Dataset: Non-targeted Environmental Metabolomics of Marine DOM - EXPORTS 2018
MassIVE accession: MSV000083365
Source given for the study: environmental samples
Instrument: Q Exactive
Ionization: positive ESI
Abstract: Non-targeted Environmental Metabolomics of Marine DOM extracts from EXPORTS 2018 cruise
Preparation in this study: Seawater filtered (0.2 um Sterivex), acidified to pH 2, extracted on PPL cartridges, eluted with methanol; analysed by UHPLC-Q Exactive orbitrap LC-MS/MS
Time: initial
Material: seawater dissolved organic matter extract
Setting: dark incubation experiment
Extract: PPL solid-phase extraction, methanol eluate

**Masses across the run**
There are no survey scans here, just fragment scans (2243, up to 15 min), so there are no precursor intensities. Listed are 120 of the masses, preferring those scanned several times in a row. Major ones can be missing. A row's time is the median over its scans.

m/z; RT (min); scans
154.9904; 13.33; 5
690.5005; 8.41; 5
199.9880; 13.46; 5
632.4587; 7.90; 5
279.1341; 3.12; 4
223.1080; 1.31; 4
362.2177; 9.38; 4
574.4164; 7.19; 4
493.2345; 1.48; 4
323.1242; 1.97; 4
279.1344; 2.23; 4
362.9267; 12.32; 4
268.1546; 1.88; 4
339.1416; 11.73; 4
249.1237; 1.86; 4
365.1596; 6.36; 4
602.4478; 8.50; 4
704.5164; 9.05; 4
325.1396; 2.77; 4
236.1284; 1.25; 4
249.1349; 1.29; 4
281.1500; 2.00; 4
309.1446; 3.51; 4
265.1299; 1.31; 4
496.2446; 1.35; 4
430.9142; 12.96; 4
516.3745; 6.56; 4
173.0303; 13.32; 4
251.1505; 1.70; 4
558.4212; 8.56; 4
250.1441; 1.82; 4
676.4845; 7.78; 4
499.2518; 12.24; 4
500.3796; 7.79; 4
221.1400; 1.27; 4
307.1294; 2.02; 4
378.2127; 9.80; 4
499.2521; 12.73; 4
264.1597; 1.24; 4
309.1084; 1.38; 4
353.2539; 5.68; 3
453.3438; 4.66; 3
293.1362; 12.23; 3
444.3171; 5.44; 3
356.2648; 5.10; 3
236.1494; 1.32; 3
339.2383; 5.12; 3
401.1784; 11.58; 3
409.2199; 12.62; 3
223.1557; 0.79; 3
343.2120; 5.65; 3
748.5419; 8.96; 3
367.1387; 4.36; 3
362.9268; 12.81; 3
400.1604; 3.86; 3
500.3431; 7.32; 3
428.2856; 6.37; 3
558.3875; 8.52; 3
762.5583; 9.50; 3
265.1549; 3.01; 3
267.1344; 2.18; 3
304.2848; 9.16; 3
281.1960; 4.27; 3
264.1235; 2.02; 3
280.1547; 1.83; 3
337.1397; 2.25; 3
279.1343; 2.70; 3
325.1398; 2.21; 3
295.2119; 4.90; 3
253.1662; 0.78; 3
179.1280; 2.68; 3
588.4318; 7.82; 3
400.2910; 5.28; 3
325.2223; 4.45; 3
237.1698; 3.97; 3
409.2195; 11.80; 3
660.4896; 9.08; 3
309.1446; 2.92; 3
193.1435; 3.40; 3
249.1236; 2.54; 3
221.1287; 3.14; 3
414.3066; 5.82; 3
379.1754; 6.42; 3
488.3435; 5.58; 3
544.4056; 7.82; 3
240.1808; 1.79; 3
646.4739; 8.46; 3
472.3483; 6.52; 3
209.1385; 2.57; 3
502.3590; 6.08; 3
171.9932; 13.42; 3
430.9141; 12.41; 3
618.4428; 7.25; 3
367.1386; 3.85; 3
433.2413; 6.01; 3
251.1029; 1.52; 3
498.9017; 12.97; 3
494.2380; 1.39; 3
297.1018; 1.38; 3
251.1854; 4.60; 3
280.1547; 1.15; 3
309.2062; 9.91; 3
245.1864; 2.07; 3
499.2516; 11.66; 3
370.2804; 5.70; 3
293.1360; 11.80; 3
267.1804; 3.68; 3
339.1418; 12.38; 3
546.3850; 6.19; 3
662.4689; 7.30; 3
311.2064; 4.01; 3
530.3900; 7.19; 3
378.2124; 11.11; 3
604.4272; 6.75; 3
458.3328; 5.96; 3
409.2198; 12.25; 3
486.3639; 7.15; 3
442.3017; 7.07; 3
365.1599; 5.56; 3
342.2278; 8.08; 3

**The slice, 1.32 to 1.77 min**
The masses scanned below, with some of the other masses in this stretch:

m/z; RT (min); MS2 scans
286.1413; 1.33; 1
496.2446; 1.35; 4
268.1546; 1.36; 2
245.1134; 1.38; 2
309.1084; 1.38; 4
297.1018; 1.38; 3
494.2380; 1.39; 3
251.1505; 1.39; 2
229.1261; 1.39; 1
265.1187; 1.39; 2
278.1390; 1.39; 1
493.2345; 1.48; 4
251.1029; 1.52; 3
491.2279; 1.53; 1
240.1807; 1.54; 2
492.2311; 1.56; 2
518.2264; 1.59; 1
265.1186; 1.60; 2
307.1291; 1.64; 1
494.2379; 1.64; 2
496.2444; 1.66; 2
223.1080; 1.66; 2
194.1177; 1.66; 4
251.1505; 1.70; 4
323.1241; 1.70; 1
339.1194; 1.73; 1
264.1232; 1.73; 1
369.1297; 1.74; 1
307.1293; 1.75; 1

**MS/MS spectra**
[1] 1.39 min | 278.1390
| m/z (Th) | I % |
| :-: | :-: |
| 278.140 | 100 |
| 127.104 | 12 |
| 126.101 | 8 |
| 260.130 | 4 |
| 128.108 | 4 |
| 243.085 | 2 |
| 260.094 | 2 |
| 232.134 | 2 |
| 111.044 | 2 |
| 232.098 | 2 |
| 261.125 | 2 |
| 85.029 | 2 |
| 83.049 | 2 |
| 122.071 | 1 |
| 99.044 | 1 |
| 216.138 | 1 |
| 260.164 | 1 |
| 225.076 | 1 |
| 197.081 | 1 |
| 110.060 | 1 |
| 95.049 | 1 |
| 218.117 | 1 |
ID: Composition C15H20NO4+; not identified further. A better scan would help confirm this.

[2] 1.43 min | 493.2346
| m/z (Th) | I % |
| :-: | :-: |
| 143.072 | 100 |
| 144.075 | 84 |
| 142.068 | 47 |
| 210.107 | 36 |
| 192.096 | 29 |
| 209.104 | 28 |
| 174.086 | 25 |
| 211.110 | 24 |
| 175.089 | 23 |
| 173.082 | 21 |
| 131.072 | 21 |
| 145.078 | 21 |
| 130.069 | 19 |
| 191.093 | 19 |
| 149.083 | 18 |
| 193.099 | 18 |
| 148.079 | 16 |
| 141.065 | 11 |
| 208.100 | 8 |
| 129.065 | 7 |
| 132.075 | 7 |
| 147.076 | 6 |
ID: Fragments with one fitting formula: 173.082 C9H9N4+, 149.083 C7H9N4+. No formula scored well. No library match.

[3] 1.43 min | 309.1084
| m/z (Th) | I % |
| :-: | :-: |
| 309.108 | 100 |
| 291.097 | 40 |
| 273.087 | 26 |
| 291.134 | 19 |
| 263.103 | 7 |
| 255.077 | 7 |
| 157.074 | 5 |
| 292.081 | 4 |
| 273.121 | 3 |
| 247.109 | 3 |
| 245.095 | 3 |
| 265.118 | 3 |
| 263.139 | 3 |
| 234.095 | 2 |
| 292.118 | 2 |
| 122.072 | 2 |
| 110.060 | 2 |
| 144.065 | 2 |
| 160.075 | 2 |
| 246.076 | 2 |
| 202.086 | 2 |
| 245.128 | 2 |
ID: C14H17N2O6+; most likely C14H16N2O6 as [M+H]+. No structure assigned. Estimated probability 0.87.
Annotated peaks:
  110.060 C6H8NO+
  144.065 C6H10NO3+
  160.075 C10H10NO+
  202.086 C12H12NO2+
  246.076 C13H12NO4+ (loss of CH5NO2)
  255.077 C14H11N2O3+ (loss of 3 H2O)
  263.103 C13H15N2O4+ (loss of CH2O2)
  265.118 C13H17N2O4+ (loss of CO2)
  273.087 C14H13N2O4+ (loss of 2 H2O)
  291.097 C14H15N2O5+ (loss of H2O)
  292.081 C14H14NO6+ (loss of NH3)
  309.108 C14H17N2O6+ (precursor)

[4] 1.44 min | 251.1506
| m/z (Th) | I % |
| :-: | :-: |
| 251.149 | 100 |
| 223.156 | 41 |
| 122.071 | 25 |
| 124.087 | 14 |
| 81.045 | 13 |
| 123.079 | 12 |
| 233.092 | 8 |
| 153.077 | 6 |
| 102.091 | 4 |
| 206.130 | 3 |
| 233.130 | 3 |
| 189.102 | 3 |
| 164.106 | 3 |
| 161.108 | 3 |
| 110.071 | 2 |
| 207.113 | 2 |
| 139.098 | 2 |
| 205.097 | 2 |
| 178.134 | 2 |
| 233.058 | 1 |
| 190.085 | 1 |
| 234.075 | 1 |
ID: C12H19N4O2+; most likely C12H18N4O2 as [M+H]+. No structure assigned. Estimated probability 0.75. Class: Diazines.
Annotated peaks:
  81.045 C4H5N2+
  102.091 C5H12NO+
  110.071 C5H8N3+
  122.071 C6H8N3+
  123.079 C6H9N3+•
  124.087 C6H10N3+
  139.098 C6H11N4+
  153.077 C6H9N4O+ (loss of C6H10O)
  161.108 C10H13N2+ (loss of C2H6N2O2)
  189.102 C11H13N2O+ (loss of CH6N2O)
  205.097 C11H13N2O2+ (loss of CH6N2)
  206.130 C11H16N3O+ (loss of CH3NO)
  207.113 C11H15N2O2+ (loss of CH4N2)
  223.156 C11H19N4O+ (loss of CO)
  251.149 C12H19N4O2+ (precursor)
Possible structures for C12H18N4O2 [M+H]+ (probability):
  CC(=CCCO)N(C=O)Cc1cnc(C)nc1N 30%
  CCC(=O)C(C)N(C=O)Cc1cnc(C)nc1N (in silico) 6%
  not listed 64%

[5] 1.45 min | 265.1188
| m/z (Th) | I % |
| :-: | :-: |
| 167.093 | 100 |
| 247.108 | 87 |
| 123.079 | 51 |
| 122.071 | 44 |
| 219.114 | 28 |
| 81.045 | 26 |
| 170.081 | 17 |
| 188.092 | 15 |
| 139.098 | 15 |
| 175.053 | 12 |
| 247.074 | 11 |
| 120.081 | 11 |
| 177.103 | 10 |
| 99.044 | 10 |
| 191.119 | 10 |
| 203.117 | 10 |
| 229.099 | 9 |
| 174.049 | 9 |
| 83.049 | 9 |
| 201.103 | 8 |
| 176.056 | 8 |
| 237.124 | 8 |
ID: Neutral losses: H2O to 247.108, CH2O2 to 219.114. Fragments with one fitting formula: 170.081 C8H12NO3+, 139.098 C6H11N4+, 122.071 C6H8N3+, 120.081 C8H10N+, 99.044 C5H7O2+, 83.049 C5H7O+, 81.045 C4H5N2+. No formula scored well. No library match.

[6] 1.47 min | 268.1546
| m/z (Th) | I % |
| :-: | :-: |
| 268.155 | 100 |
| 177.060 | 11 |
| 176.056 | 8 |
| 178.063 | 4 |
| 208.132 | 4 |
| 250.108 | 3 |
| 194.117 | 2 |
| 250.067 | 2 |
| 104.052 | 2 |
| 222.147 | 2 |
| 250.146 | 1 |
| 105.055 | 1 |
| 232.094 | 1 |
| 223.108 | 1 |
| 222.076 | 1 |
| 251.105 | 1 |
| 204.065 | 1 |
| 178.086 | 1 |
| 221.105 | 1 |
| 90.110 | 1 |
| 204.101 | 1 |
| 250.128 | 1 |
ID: Tentative composition C14H22NO4+. A better scan would help confirm this.

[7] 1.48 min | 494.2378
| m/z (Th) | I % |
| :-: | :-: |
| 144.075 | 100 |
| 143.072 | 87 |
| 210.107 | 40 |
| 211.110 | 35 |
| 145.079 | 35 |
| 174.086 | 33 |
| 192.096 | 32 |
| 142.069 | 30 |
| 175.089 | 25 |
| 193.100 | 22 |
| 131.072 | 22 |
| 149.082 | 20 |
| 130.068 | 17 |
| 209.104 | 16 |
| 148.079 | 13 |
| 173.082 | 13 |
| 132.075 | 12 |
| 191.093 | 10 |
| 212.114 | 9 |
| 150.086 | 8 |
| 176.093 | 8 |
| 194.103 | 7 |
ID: Fragments with one fitting formula: 173.082 C9H9N4+, 149.082 C7H9N4+. No formula scored well. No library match.

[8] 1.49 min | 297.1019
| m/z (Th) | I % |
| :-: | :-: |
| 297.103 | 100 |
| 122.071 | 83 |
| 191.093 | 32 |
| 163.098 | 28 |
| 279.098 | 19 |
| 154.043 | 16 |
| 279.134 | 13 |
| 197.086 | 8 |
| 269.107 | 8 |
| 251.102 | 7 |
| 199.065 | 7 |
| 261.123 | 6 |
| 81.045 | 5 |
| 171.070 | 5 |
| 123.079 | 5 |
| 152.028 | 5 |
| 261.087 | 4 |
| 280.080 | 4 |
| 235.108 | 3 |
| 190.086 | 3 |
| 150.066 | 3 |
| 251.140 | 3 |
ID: Tentative composition C12H17N4O3S+. A better scan would help confirm this. Estimated probability 0.75.
Annotated peaks:
  81.045 C4H5N2+
  122.071 C6H8N3+
  152.028 C6H6N3S+
  154.043 C6H8N3S+
  163.098 C8H11N4+
  171.070 C6H11N4S+
  191.093 C9H11N4O+
  197.086 C8H13N4S+
  199.065 C7H11N4OS+ (loss of C5H6O2)
  269.107 C11H17N4O2S+ (loss of CO)
  297.103 C12H17N4O3S+ (precursor)

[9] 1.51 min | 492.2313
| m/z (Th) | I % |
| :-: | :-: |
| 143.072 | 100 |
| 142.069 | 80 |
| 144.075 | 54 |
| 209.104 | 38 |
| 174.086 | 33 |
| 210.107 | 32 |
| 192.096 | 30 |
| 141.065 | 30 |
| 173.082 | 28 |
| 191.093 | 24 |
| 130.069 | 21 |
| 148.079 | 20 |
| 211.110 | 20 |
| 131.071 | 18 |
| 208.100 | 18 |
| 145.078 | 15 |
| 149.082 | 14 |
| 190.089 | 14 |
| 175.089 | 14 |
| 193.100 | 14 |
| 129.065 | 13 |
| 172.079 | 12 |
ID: Fragments with one fitting formula: 173.082 C9H9N4+, 149.082 C7H9N4+. No formula scored well. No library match.

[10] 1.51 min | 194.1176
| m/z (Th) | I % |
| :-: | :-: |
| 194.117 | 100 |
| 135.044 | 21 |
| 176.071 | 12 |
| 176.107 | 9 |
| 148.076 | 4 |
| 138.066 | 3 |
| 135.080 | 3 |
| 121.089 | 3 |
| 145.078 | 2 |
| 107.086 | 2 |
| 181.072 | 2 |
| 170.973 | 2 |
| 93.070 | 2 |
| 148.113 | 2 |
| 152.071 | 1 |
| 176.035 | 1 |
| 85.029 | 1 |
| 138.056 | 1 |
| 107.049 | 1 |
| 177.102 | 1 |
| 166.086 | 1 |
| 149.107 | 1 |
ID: C11H16NO2+; most likely C11H15NO2 as [M+H]+. No structure assigned. Estimated probability 0.78.
Annotated peaks:
  85.029 C4H5O2+
  93.070 C7H9+
  107.049 C7H7O+ (loss of C4H9NO)
  107.086 C8H11+ (loss of C3H5NO2)
  121.089 C8H11N+•
  135.044 C8H7O2+ (loss of C3H9N)
  135.080 C9H11O+ (loss of C2H5NO)
  148.076 C9H10NO+ (loss of C2H6O)
  148.113 C10H14N+ (loss of CH2O2)
  152.071 C8H10NO2+ (loss of C3H6)
  166.086 C9H12NO2+ (loss of C2H4)
  176.107 C11H14NO+ (loss of H2O)
  194.117 C11H16NO2+ (precursor)

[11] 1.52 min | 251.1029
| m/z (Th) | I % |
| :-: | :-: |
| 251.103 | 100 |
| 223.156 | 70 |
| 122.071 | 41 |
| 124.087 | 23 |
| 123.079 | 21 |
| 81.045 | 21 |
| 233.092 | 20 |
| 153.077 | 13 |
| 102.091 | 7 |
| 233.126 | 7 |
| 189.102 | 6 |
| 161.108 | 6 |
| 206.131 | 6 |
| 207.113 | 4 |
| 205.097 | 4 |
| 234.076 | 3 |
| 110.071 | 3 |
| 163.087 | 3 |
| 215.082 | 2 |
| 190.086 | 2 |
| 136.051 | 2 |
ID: Composition C12H15N2O4+; not identified further. A better scan would help confirm this.

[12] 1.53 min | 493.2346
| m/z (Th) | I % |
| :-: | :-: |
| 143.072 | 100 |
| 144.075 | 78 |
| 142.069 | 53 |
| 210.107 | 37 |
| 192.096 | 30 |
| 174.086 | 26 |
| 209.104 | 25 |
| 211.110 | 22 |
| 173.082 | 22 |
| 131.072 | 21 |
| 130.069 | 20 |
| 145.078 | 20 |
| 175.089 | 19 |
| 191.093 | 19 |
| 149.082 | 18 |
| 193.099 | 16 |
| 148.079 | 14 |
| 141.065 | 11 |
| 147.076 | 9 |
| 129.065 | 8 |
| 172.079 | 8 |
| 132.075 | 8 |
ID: Fragments with one fitting formula: 173.082 C9H9N4+, 149.082 C7H9N4+. No formula scored well. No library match.

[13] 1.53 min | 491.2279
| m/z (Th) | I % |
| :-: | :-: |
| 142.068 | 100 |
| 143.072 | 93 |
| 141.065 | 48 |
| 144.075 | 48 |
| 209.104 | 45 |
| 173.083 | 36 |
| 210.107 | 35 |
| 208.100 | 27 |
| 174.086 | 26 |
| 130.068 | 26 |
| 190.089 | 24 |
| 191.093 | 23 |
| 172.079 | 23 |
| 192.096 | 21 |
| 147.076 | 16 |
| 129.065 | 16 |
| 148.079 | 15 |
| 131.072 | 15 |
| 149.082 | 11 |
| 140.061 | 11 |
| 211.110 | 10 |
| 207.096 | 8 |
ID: Fragments with one fitting formula: 173.083 C9H9N4+, 149.082 C7H9N4+. No formula scored well. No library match.

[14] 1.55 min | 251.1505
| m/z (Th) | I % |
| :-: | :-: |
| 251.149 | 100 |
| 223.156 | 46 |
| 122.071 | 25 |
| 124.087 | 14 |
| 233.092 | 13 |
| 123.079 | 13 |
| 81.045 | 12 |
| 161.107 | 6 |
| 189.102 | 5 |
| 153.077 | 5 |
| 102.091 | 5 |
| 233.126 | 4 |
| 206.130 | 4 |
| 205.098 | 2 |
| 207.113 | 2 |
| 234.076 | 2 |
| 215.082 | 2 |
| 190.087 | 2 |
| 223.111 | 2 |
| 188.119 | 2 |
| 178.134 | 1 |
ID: C12H19N4O2+; most likely C12H18N4O2 as [M+H]+. No structure assigned. Estimated probability 0.74.
Annotated peaks:
  81.045 C4H5N2+
  102.091 C5H12NO+
  122.071 C6H8N3+
  123.079 C6H9N3+•
  124.087 C6H10N3+
  153.077 C6H9N4O+ (loss of C6H10O)
  161.107 C10H13N2+ (loss of C2H6N2O2)
  189.102 C11H13N2O+ (loss of CH6N2O)
  205.098 C11H13N2O2+ (loss of CH6N2)
  206.130 C11H16N3O+ (loss of CH3NO)
  207.113 C11H15N2O2+ (loss of CH4N2)
  223.156 C11H19N4O+ (loss of CO)
  251.149 C12H19N4O2+ (precursor)
Possible structures for C12H18N4O2 [M+H]+ (probability):
  CC(=CCCO)N(C=O)Cc1cnc(C)nc1N 30%
  CCC(=O)C(C)N(C=O)Cc1cnc(C)nc1N (in silico) 6%
  not listed 64%

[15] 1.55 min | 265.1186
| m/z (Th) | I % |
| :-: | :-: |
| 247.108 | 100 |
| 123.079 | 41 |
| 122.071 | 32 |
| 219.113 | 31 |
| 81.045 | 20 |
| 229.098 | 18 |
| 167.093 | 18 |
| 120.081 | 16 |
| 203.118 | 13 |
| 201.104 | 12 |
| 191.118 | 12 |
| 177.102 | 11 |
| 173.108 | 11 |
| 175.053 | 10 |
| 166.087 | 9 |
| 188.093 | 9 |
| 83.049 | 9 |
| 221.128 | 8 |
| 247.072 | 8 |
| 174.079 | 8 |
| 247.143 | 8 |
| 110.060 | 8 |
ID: Neutral losses: H2O to 247.108, 2 H2O to 229.098, CH2O2 to 219.113, CH2O2 + H2O to 201.104. Fragments with one fitting formula: 173.108 C11H13N2+, 166.087 C9H12NO2+, 122.071 C6H8N3+, 120.081 C8H10N+, 110.060 C6H8NO+, 83.049 C5H7O+, 81.045 C4H5N2+. Possible markers: 120.081 (phenylalanine immonium). No formula scored well. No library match.

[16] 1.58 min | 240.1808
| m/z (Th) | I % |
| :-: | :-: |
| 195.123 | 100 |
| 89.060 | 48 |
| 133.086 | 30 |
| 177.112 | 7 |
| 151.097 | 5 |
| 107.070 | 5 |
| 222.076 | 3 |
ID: Likely 3,6,9,12-Tetraoxatetradecan-1-ol, CCOCCOCCOCCOCCO (C10H22O5, [M+NH4]+). Estimated probability 0.73.
Annotated peaks:
  89.060 C4H9O2+
  107.070 C4H11O3+
  151.097 C6H15O4+ (loss of C4H11NO)
  177.112 C8H17O4+
  195.123 C8H19O5+ (loss of C2H7N)
Possible structures for C10H22O5 [M+NH4]+ (probability):
  3,6,9,12-Tetraoxatetradecan-1-ol, CCOCCOCCOCCOCCO 73%
  not listed 27%

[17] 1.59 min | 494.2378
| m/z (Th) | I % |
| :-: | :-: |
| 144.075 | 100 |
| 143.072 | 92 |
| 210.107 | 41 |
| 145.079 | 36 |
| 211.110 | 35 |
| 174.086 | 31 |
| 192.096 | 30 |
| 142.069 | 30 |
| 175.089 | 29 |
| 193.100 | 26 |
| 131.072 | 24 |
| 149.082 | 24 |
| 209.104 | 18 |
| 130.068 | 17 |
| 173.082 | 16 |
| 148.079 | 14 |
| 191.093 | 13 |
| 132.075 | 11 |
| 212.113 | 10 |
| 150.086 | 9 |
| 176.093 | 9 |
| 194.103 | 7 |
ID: Fragments with one fitting formula: 173.082 C9H9N4+, 149.082 C7H9N4+. No formula scored well. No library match.

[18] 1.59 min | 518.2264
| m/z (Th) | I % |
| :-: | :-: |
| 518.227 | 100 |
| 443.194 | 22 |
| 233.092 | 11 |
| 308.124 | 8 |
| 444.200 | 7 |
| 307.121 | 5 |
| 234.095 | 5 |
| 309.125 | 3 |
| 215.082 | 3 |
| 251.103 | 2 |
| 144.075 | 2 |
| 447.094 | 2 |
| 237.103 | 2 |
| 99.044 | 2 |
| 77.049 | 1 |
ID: Neutral losses: C2H5NO2 to 443.194. Fragments with one fitting formula: 99.044 C5H7O2+. No formula scored well. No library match.

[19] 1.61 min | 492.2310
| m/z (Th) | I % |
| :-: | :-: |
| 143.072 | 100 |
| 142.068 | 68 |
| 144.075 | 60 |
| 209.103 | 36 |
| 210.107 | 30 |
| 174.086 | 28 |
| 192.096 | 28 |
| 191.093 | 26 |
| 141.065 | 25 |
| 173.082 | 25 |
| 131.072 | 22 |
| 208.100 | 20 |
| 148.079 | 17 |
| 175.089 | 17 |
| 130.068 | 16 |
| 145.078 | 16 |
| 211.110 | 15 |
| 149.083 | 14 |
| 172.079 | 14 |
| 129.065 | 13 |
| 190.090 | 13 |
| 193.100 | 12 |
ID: Fragments with one fitting formula: 173.082 C9H9N4+, 149.083 C7H9N4+, 129.065 C5H9N2O2+. No formula scored well. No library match.

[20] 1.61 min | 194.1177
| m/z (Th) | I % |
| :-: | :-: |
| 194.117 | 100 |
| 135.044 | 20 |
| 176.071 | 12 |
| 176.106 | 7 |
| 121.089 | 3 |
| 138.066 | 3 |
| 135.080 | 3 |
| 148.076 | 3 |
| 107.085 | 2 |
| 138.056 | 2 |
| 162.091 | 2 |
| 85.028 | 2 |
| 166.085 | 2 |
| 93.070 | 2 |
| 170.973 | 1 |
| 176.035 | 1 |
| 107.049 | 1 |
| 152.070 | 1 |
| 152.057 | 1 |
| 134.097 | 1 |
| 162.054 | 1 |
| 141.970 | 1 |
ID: C11H16NO2+; most likely C11H15NO2 as [M+H]+. No structure assigned. Estimated probability 0.80.
Annotated peaks:
  85.028 C4H5O2+
  93.070 C7H9+
  107.049 C7H7O+ (loss of C4H9NO)
  107.085 C8H11+ (loss of C3H5NO2)
  121.089 C8H11N+•
  134.097 C9H12N+ (loss of C2H4O2)
  135.044 C8H7O2+ (loss of C3H9N)
  135.080 C9H11O+ (loss of C2H5NO)
  138.056 C7H8NO2+ (loss of C4H8)
  148.076 C9H10NO+ (loss of C2H6O)
  152.070 C8H10NO2+ (loss of C3H6)
  162.091 C10H12NO+ (loss of CH4O)
  176.106 C11H14NO+ (loss of H2O)
  194.117 C11H16NO2+ (precursor)

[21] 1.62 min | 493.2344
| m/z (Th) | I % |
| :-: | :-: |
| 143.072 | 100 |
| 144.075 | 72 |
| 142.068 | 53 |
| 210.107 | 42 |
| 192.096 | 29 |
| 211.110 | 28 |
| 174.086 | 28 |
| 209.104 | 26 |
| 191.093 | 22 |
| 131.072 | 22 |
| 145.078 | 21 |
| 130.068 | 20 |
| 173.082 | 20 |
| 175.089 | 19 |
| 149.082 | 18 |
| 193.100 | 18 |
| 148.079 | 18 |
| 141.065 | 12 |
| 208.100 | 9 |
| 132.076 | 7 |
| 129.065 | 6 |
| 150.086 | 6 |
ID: Fragments with one fitting formula: 173.082 C9H9N4+, 149.082 C7H9N4+. No formula scored well. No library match.

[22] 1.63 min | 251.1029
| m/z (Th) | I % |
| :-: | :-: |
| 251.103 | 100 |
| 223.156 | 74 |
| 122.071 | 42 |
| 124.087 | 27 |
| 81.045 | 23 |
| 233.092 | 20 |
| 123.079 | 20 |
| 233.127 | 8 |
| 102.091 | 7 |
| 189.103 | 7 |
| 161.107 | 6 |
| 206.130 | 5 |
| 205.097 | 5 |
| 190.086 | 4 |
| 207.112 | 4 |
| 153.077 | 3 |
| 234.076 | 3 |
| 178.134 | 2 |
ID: Composition C12H15N2O4+; not identified further. A better scan would help confirm this.

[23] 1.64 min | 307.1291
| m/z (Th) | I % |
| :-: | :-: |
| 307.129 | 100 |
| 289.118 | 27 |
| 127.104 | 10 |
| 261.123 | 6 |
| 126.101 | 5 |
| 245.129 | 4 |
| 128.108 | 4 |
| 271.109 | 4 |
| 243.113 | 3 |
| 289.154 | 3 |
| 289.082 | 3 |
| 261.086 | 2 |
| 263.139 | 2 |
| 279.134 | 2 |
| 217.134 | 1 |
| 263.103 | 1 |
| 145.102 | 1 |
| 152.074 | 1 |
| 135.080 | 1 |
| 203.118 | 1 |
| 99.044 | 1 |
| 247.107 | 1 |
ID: Tentative composition C15H19N2O5+. Estimated probability 0.84.
Annotated peaks:
  99.044 C5H7O2+
  135.080 C9H11O+
  145.102 C11H13+
  203.118 C12H15N2O+
  217.134 C13H17N2O+ (loss of C2H2O4)
  243.113 C14H15N2O2+ (loss of CH2O2 + H2O)
  245.129 C14H17N2O2+ (loss of CH2O3)
  247.107 C13H15N2O3+ (loss of C2H4O2)
  261.086 C13H13N2O4+ (loss of C2H6O)
  261.123 C14H17N2O3+ (loss of CH2O2)
  263.103 C13H15N2O4+ (loss of C2H4O)
  263.139 C14H19N2O3+ (loss of CO2)
  279.134 C14H19N2O4+ (loss of CO)
  289.118 C15H17N2O4+ (loss of H2O)
  307.129 C15H19N2O5+ (precursor)

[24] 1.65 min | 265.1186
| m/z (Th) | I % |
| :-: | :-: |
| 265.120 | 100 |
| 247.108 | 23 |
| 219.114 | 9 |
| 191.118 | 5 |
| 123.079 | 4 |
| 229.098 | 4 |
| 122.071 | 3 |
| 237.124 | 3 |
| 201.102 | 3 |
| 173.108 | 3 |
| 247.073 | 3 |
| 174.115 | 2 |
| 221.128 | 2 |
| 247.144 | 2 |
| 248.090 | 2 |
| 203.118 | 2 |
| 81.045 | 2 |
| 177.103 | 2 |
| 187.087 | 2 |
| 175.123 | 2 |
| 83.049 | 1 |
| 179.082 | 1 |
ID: Neutral losses: H2O to 247.108, 2 H2O to 229.098, CH2O2 to 219.114, C2H2O3 to 191.118. Fragments with one fitting formula: 173.108 C11H13N2+, 122.071 C6H8N3+, 83.049 C5H7O+, 81.045 C4H5N2+. No formula scored well. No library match.

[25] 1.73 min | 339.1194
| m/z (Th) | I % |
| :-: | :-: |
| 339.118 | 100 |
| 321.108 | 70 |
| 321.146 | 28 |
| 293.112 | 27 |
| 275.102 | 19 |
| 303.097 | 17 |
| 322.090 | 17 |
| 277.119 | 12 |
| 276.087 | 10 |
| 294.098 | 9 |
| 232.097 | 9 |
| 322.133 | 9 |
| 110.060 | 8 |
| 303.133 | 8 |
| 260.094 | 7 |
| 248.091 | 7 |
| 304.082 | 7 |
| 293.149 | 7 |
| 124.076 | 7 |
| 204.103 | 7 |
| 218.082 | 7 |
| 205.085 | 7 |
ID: C15H19N2O7+; most likely C15H18N2O7 as [M+H]+. No structure assigned. Estimated probability 0.86.
Annotated peaks:
  110.060 C6H8NO+
  124.076 C7H10NO+
  204.103 C12H14NO2+
  205.085 C12H13O3+
  218.082 C12H12NO3+
  232.097 C13H14NO3+
  248.091 C13H14NO4+ (loss of C2H5NO3)
  276.087 C14H14NO5+ (loss of CH5NO2)
  277.119 C14H17N2O4+ (loss of CH2O3)
  293.112 C14H17N2O5+ (loss of CH2O2)
  294.098 C14H16NO6+ (loss of CH3NO)
  304.082 C15H14NO6+ (loss of H2O + NH3)
  321.108 C15H17N2O6+ (loss of H2O)
  339.118 C15H19N2O7+ (precursor)

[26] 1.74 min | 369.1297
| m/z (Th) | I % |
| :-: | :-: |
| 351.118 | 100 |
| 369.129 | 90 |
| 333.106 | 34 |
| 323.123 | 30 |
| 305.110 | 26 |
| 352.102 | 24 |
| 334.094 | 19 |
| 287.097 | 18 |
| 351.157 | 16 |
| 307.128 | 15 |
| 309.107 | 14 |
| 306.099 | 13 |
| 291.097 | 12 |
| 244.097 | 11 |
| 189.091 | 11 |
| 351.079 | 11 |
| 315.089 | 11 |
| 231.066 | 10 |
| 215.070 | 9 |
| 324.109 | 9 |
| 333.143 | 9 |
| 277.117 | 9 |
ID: Tentative composition C16H21N2O8+. A better scan would help confirm this. Estimated probability 0.89.
Annotated peaks:
  189.091 C12H13O2+
  215.070 C13H11O3+
  231.066 C13H11O4+
  244.097 C14H14NO3+
  291.097 C14H15N2O5+ (loss of C2H6O3)
  305.110 C12H19NO8+•
  307.128 C15H19N2O5+ (loss of CH2O3)
  323.123 C15H19N2O6+ (loss of CH2O2)
  324.109 C15H18NO7+ (loss of CH3NO)
  351.118 C16H19N2O7+ (loss of H2O)
  352.102 C16H18NO8+ (loss of NH3)
  369.129 C16H21N2O8+ (precursor)

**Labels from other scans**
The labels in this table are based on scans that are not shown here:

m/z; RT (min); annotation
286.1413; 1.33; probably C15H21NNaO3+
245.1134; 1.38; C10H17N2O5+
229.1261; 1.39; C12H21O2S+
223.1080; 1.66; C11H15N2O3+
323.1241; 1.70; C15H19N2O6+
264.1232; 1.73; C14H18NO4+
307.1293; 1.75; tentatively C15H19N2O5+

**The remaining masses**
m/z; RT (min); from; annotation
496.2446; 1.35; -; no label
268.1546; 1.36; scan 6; tentatively C14H22NO4+
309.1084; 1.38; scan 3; probably C14H16N2O6 [M+H]+
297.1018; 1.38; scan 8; tentatively C12H17N4O3S+
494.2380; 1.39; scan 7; no label
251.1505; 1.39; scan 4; probably C12H18N4O2 [M+H]+
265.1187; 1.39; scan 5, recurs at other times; no label (perhaps background, or a peak's tail)
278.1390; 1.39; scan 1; probably C15H20NO4+
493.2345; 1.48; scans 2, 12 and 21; no label
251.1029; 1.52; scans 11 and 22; probably C12H15N2O4+
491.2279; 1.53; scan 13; no label
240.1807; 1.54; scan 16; likely 3,6,9,12-Tetraoxatetradecan-1-ol, C10H22O5 [M+NH4]+, usually a lab contaminant
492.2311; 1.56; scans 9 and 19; no label
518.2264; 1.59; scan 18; no label
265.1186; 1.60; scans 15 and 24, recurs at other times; no label (perhaps background, or a peak's tail)
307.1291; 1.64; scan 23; tentatively C15H19N2O5+
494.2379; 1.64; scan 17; no label
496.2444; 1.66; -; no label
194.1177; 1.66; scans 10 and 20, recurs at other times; probably C11H15NO2 [M+H]+ (perhaps background, or a peak's tail)
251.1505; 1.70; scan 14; probably C12H18N4O2 [M+H]+
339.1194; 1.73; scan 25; probably C15H18N2O7 [M+H]+
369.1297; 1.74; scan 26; tentatively C16H21N2O8+